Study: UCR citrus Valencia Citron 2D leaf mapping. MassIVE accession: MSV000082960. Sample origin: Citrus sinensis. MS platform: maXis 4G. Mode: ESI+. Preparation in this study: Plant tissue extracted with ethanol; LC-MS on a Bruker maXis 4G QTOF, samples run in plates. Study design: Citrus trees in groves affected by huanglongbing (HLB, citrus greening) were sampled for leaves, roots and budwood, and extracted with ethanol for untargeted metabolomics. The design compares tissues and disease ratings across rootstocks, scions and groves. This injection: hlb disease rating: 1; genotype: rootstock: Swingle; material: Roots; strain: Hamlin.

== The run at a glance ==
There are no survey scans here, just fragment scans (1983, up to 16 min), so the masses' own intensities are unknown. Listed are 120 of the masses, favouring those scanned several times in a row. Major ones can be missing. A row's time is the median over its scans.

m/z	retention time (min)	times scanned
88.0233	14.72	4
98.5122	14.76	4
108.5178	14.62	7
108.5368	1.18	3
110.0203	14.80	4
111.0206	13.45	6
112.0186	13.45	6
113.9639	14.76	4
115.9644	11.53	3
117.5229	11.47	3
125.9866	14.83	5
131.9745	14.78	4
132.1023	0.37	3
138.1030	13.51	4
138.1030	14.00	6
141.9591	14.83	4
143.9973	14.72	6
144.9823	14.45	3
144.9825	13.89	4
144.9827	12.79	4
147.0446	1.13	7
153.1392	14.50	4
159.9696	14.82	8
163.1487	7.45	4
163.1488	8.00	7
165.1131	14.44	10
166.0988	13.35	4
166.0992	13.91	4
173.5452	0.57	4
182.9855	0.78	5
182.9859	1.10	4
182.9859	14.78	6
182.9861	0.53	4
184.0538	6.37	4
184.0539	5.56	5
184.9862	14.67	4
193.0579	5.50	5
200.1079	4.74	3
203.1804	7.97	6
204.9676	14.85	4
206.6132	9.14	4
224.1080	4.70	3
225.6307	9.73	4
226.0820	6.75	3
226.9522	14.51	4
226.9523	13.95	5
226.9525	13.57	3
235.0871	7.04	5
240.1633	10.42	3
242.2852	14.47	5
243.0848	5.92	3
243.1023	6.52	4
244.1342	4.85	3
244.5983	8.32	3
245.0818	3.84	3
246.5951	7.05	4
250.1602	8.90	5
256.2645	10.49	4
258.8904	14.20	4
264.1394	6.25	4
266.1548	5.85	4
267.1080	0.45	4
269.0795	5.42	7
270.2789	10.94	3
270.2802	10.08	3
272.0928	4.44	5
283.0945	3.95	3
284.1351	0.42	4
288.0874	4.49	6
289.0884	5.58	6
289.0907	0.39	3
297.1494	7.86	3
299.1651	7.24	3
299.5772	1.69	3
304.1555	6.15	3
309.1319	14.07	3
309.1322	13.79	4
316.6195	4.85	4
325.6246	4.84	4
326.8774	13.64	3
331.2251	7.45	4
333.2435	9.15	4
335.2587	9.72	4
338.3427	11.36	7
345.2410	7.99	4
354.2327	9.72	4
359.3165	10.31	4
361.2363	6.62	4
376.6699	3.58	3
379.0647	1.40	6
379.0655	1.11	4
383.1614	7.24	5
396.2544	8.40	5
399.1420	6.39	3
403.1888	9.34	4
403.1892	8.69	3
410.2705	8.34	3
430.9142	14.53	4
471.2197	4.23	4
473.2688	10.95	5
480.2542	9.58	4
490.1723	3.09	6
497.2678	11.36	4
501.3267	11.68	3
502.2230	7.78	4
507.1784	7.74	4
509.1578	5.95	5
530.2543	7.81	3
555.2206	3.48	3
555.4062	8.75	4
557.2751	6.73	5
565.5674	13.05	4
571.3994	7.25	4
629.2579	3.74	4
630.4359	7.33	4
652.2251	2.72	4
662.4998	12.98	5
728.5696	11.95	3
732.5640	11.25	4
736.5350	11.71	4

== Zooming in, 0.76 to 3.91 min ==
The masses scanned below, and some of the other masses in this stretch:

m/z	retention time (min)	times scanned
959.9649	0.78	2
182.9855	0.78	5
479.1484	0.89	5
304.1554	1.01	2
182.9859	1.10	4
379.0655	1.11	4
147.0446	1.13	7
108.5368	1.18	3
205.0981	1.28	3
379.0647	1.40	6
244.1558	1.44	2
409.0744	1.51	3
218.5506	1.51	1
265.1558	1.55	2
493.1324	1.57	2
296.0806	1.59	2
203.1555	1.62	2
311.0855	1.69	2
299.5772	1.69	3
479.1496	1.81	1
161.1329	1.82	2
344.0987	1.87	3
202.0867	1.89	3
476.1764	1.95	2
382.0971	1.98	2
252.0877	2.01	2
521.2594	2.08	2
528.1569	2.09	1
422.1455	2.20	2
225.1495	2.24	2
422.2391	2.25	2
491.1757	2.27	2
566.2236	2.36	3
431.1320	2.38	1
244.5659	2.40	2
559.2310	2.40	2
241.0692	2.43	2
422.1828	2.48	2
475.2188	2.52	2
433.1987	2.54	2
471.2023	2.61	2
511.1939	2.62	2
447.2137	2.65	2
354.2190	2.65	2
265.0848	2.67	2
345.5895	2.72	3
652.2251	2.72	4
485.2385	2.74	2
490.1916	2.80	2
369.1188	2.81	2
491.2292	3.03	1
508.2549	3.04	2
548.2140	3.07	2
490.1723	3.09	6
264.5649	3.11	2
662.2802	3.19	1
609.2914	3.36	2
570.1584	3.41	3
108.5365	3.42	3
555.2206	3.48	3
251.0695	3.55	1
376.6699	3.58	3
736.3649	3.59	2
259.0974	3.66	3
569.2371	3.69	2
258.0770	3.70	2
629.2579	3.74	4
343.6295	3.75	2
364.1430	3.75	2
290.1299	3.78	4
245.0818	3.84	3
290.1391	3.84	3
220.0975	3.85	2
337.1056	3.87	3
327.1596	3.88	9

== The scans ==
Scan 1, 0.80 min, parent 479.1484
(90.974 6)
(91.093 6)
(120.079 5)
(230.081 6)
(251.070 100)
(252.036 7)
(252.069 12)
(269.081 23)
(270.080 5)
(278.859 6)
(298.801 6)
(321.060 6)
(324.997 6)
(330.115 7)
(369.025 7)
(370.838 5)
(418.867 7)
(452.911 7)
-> Ion formula C28H24NaO6+; adduct and structure open. This scan alone may not settle the call. Confidence 0.94.
Peak assignments:
m/z 269.081 C16H13O4+

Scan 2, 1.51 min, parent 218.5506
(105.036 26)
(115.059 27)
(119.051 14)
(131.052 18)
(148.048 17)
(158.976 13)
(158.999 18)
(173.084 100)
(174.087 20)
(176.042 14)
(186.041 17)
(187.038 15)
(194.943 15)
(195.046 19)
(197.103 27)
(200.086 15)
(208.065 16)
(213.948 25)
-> No confident formula. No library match.

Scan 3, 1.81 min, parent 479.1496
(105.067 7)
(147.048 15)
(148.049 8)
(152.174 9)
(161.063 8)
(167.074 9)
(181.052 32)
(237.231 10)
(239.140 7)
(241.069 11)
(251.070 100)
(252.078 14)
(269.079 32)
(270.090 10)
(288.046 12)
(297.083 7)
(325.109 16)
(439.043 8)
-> Best ion formula, uncertain: C28H24NaO6+. This scan alone may not settle the call. Confidence 0.71.
Peak assignments:
m/z 251.070 C16H11O3+
m/z 325.109 C19H17O5+

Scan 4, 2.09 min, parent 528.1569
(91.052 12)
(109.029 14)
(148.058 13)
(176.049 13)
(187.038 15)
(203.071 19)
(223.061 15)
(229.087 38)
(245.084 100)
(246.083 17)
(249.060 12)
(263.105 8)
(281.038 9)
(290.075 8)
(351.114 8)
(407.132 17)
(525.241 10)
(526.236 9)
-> C23H30NO11S+; most likely C23H29NO11S as [M+H]+. No structure assigned. This scan alone may not settle the call. Confidence 0.72.
Possible structures for C23H29NO11S [M+H]+ (probability):
CC1(C)Oc2ccc3ccc(=O)oc3c2C(SCC(N)C(=O)O)C1OC1OC(CO)C(O)C(O)C1O (in silico) 0.14
other 0.86
Peak assignments:
m/z 109.029 C6H5O2+
m/z 187.038 C11H7O3+
m/z 203.071 C12H11O3+
m/z 223.061 C11H11O5+
m/z 246.083 C6H16NO9+
m/z 263.105 C18H15O2+
m/z 407.132 C20H23O9+

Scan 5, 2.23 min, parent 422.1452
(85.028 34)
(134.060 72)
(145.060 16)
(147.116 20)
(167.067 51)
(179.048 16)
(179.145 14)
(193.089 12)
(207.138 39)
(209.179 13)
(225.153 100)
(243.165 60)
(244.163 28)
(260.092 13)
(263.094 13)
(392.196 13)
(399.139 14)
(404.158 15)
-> Losses from the precursor: C6H10O5 to 260.092. By mass alone: 145.060 C5H9N2O3+. No confident formula. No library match.

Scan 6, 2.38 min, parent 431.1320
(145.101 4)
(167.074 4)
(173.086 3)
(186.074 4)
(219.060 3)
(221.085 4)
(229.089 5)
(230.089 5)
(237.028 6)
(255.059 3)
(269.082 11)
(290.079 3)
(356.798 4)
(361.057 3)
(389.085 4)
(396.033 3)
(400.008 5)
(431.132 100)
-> Best ion formula, uncertain: C20H24NaO9+. This ion alone may not settle the call.

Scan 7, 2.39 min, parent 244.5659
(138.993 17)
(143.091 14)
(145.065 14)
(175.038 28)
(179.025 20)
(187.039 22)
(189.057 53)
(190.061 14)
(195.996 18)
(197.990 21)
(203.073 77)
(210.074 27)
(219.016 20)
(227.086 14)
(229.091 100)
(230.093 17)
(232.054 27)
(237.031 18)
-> No confident formula. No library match.

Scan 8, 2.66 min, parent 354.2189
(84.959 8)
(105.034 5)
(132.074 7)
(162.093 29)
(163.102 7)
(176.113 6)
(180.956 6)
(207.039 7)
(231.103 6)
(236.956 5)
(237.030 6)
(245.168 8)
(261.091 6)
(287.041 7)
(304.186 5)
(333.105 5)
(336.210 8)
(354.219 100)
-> Best ion formula, uncertain: C21H28N3O2+. This scan alone may not settle the call.

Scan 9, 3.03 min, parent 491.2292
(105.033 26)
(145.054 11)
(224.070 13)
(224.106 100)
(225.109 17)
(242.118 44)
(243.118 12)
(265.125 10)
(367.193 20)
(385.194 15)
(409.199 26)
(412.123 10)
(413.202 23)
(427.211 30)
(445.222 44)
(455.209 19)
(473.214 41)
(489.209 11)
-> Best ion formula, uncertain: C26H35O9+. This ion alone may not settle the call. Confidence 0.63.
Peak assignments:
m/z 105.033 C7H5O+
m/z 265.125 C11H21O7+
m/z 409.199 C25H29O5+
m/z 427.211 C25H31O6+ (CH2O2 + H2O lost)
m/z 445.222 C25H33O7+ (CH2O2 lost)
m/z 455.209 C26H31O7+ (2 H2O lost)
m/z 473.214 C26H33O8+ (H2O lost)

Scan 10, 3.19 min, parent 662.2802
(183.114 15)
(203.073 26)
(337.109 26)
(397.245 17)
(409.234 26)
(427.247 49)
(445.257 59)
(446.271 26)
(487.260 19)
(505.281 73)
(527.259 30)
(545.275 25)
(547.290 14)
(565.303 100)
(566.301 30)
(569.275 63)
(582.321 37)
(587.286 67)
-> Best ion formula, uncertain: C30H48NO13S+. This scan alone may not settle the call. Confidence 0.77.
Peak assignments:
m/z 203.073 C9H15O3S+
m/z 397.245 C18H37O9+
m/z 445.257 C26H37O6+
m/z 545.275 C27H45O9S+
m/z 547.290 C27H47O9S+
m/z 565.303 C30H45O10+ (H3NO3S lost)
m/z 569.275 C29H45O9S+ (CH3NO4 lost)
m/z 582.321 C30H48NO10+ (SO3 lost)
m/z 587.286 C29H47O10S+ (CHNO3 lost)

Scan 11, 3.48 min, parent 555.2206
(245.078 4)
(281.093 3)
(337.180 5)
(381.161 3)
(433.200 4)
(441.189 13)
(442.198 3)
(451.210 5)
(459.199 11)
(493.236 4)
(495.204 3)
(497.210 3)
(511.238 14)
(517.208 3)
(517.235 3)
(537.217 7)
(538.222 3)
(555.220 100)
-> Best ion formula, uncertain: C28H36NaO10+. This scan alone may not settle the call.

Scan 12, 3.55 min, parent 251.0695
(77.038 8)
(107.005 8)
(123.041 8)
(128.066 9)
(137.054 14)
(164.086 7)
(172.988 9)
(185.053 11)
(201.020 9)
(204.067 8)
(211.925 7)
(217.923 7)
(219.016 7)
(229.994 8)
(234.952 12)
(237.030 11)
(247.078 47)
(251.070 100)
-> Best ion formula, uncertain: C14H12NaO3+. This ion alone may not settle the call.

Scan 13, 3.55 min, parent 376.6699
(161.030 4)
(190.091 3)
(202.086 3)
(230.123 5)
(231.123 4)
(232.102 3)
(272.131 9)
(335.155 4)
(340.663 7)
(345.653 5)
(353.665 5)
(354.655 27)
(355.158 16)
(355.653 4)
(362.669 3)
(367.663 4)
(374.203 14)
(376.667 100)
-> Likely inorganic or metal-containing ion. This scan alone may not settle the call. Confidence 0.52.

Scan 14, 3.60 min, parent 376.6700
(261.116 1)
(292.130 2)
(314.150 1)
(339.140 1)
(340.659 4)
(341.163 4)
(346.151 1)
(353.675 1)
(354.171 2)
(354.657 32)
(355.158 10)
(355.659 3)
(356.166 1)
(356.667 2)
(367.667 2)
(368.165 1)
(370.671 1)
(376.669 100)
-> Likely inorganic or metal-containing ion. This scan alone may not settle the call. Confidence 0.73.

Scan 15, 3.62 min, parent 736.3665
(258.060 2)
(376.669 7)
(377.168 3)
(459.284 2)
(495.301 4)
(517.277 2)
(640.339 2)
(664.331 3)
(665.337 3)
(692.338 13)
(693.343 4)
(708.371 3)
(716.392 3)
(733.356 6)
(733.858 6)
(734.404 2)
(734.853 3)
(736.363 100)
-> C35H51N7NaO9+; most likely C35H51N7O9 as [M+Na]+. No structure assigned. Confidence 0.88. Class: Carboxylic acids and derivatives. This scan alone may not settle the call.
Peak assignments:
m/z 708.371 C34H51N7NaO8+ (CO lost)
m/z 736.363 C35H51N7NaO9+ precursor

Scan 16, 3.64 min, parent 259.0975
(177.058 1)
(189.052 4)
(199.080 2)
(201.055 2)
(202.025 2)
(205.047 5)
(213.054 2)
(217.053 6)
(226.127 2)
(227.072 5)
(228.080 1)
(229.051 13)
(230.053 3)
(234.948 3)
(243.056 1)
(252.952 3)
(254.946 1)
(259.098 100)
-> C15H15O4+; most likely C15H14O4 as [M+H]+. No structure assigned.

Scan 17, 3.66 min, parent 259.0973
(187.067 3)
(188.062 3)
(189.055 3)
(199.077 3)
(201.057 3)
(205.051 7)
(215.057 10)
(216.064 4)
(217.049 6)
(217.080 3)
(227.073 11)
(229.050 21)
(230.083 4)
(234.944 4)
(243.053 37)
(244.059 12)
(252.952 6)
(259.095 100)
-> Best ion formula, uncertain: C15H15O4+.

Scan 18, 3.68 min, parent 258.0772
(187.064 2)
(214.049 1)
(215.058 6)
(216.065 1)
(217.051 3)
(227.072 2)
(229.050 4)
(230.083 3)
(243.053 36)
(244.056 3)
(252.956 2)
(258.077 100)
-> C14H12NO4+; most likely C14H11NO4 as [M+H]+. No structure assigned. Confidence 0.90.
Peak assignments:
m/z 216.065 C12H10NO3+ (C2H2O lost)
m/z 217.051 C12H9O4+ (C2H3N lost)
m/z 229.050 C13H9O4+ (CH3N lost)
m/z 230.083 C13H12NO3+ (CO lost)
m/z 258.077 C14H12NO4+ precursor

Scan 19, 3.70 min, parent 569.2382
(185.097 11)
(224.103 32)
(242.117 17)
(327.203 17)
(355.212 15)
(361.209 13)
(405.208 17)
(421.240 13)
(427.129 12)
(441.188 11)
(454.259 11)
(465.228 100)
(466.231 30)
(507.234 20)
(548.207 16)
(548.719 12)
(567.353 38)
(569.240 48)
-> Best ion formula, uncertain: C29H38NaO10+. This ion alone may not settle the call. Confidence 0.58.
Peak assignments:
m/z 185.097 C13H13O+
m/z 327.203 C14H31O8+
m/z 355.212 C19H31O6+
m/z 421.240 C27H33O4+
m/z 507.234 C28H36NaO7+ (CH2O3 lost)
m/z 569.240 C29H38NaO10+ precursor

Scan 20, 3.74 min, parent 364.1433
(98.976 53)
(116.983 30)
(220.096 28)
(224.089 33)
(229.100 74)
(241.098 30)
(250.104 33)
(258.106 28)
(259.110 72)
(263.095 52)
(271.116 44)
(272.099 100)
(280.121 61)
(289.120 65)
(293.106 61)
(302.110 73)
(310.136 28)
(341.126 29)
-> No confident formula. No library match.

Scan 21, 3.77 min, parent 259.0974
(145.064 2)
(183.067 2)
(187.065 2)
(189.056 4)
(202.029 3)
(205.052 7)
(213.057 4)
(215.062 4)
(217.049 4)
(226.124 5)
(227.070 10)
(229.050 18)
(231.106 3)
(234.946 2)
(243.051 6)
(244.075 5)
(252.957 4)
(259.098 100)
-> Ion formula C15H15O4+; adduct and structure open.

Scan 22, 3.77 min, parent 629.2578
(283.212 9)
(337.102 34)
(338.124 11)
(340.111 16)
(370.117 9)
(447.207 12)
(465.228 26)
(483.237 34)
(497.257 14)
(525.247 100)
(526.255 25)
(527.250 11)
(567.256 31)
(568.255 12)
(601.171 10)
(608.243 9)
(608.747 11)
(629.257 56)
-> Best ion formula, uncertain: C31H42NaO12+. Confidence 0.60.
Peak assignments:
m/z 497.257 C29H37O7+
m/z 567.256 C30H40NaO9+ (CH2O3 lost)
m/z 629.257 C31H42NaO12+ precursor

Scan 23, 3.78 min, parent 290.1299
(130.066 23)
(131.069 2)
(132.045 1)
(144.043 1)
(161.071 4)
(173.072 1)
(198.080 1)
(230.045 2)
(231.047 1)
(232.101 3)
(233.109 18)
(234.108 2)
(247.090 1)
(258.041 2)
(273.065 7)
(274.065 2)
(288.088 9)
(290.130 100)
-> C18H16N3O+; most likely C18H15N3O as [M+H]+. No structure assigned. This scan alone may not settle the call. Confidence 0.85.
Peak assignments:
m/z 130.066 C9H8N+
m/z 132.045 C8H6NO+
m/z 161.071 C9H9N2O+
m/z 173.072 C10H9N2O+
m/z 233.109 C16H13N2+ (C2H3NO lost)
m/z 290.130 C18H16N3O+ precursor

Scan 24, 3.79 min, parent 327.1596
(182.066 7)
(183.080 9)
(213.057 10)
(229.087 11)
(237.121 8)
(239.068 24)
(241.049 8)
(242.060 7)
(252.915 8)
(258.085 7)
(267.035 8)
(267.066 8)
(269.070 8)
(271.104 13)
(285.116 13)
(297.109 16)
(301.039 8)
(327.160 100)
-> Best ion formula, uncertain: C20H23O4+.

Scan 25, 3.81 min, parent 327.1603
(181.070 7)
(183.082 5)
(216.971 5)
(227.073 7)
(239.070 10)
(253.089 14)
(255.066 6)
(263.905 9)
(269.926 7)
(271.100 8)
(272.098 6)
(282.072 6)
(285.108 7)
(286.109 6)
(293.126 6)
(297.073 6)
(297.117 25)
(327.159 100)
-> Best ion formula, uncertain: C20H23O4+. This scan alone may not settle the call.

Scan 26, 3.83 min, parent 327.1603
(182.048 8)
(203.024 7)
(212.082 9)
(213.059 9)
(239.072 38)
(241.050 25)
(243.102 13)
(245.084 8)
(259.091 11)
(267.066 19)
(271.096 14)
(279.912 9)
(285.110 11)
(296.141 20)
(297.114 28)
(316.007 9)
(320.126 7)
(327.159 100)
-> Best ion formula, uncertain: C20H23O4+.

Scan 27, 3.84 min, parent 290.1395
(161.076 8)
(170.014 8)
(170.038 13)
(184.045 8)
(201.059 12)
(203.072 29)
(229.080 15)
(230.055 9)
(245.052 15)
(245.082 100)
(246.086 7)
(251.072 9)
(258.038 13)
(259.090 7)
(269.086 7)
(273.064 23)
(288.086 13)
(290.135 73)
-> Best ion formula, uncertain: C16H20NO4+. This scan alone may not settle the call. Confidence 0.80.
Peak assignments:
m/z 203.072 C12H11O3+ (C4H9NO lost)
m/z 245.082 C14H13O4+ (C2H7N lost)
m/z 290.135 C16H20NO4+ precursor

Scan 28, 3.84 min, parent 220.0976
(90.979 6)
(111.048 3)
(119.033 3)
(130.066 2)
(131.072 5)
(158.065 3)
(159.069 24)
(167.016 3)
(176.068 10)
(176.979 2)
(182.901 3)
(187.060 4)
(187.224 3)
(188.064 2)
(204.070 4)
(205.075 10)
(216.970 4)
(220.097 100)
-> Ion formula C12H14NO3+; adduct and structure open.

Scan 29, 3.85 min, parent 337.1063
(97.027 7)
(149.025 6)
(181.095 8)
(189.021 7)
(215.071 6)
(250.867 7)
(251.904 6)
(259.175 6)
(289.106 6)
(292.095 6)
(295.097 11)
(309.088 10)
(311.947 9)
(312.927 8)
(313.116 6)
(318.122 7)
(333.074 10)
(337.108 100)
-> Best ion formula, uncertain: C20H17O5+. This scan alone may not settle the call.

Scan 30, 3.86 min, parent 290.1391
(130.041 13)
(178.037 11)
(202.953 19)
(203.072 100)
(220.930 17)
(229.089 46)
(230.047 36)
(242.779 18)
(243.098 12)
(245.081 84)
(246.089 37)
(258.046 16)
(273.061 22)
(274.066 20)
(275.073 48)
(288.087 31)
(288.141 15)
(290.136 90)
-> Best ion formula, uncertain: C16H20NO4+. Some main peaks are unassigned, so the spectrum may be mixed.

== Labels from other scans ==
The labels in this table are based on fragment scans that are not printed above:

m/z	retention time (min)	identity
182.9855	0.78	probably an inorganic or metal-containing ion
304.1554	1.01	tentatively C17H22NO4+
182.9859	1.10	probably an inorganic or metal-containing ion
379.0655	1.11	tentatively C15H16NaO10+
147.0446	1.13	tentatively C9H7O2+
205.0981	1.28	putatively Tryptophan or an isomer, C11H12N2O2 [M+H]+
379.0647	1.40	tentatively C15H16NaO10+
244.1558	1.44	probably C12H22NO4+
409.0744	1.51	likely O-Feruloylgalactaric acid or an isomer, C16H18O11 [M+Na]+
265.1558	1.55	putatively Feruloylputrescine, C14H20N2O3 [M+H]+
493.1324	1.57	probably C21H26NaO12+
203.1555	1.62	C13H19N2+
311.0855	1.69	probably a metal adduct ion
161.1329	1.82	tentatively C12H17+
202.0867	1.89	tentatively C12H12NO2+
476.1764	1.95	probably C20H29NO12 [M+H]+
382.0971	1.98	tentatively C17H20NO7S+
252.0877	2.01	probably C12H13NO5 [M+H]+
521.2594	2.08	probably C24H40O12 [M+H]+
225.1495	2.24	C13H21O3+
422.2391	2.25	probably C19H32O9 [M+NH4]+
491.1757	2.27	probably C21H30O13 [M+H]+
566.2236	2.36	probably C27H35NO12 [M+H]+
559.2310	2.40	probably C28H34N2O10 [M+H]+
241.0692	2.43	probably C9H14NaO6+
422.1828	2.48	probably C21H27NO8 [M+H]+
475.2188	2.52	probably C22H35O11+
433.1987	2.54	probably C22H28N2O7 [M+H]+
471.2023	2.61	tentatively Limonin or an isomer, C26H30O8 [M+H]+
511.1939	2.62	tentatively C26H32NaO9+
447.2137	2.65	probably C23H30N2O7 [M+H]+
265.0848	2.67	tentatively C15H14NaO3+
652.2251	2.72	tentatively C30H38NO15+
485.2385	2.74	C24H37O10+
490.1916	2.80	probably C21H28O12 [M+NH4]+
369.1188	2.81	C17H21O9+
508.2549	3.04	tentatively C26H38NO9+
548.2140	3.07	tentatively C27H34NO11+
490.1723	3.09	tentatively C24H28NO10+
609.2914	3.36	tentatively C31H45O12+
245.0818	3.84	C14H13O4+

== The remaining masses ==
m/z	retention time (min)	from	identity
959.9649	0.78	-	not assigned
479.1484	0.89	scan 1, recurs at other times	probably C28H24NaO6+ (perhaps background, or a peak's tail)
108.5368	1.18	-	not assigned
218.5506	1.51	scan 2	not assigned
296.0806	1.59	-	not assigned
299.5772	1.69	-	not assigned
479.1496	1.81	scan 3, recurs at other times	tentatively C28H24NaO6+ (perhaps background, or a peak's tail)
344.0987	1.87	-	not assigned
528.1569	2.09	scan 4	probably C23H29NO11S [M+H]+
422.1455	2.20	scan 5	not assigned
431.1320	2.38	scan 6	tentatively C20H24NaO9+
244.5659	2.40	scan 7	not assigned
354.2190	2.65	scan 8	tentatively C21H28N3O2+
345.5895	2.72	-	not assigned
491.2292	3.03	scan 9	tentatively C26H35O9+
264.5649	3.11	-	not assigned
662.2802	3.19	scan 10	tentatively C30H48NO13S+
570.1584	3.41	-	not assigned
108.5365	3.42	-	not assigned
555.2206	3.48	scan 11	tentatively C28H36NaO10+
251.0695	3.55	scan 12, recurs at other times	tentatively C14H12NaO3+ (perhaps background, or a peak's tail)
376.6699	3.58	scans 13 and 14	probably an inorganic or metal-containing ion
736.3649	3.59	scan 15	probably C35H51N7O9 [M+Na]+
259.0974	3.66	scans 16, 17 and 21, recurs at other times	probably C15H14O4 [M+H]+ (perhaps background, or a peak's tail)
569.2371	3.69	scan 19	tentatively C29H38NaO10+
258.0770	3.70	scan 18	probably C14H11NO4 [M+H]+
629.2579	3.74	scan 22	tentatively C31H42NaO12+
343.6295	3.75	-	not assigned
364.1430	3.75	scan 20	not assigned
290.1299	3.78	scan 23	probably C18H15N3O [M+H]+
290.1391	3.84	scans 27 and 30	tentatively C16H20NO4+
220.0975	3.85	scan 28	probably C12H14NO3+
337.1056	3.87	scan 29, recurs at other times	tentatively C20H17O5+ (perhaps background, or a peak's tail)
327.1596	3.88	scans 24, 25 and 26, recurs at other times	tentatively C20H23O4+ (perhaps background, or a peak's tail)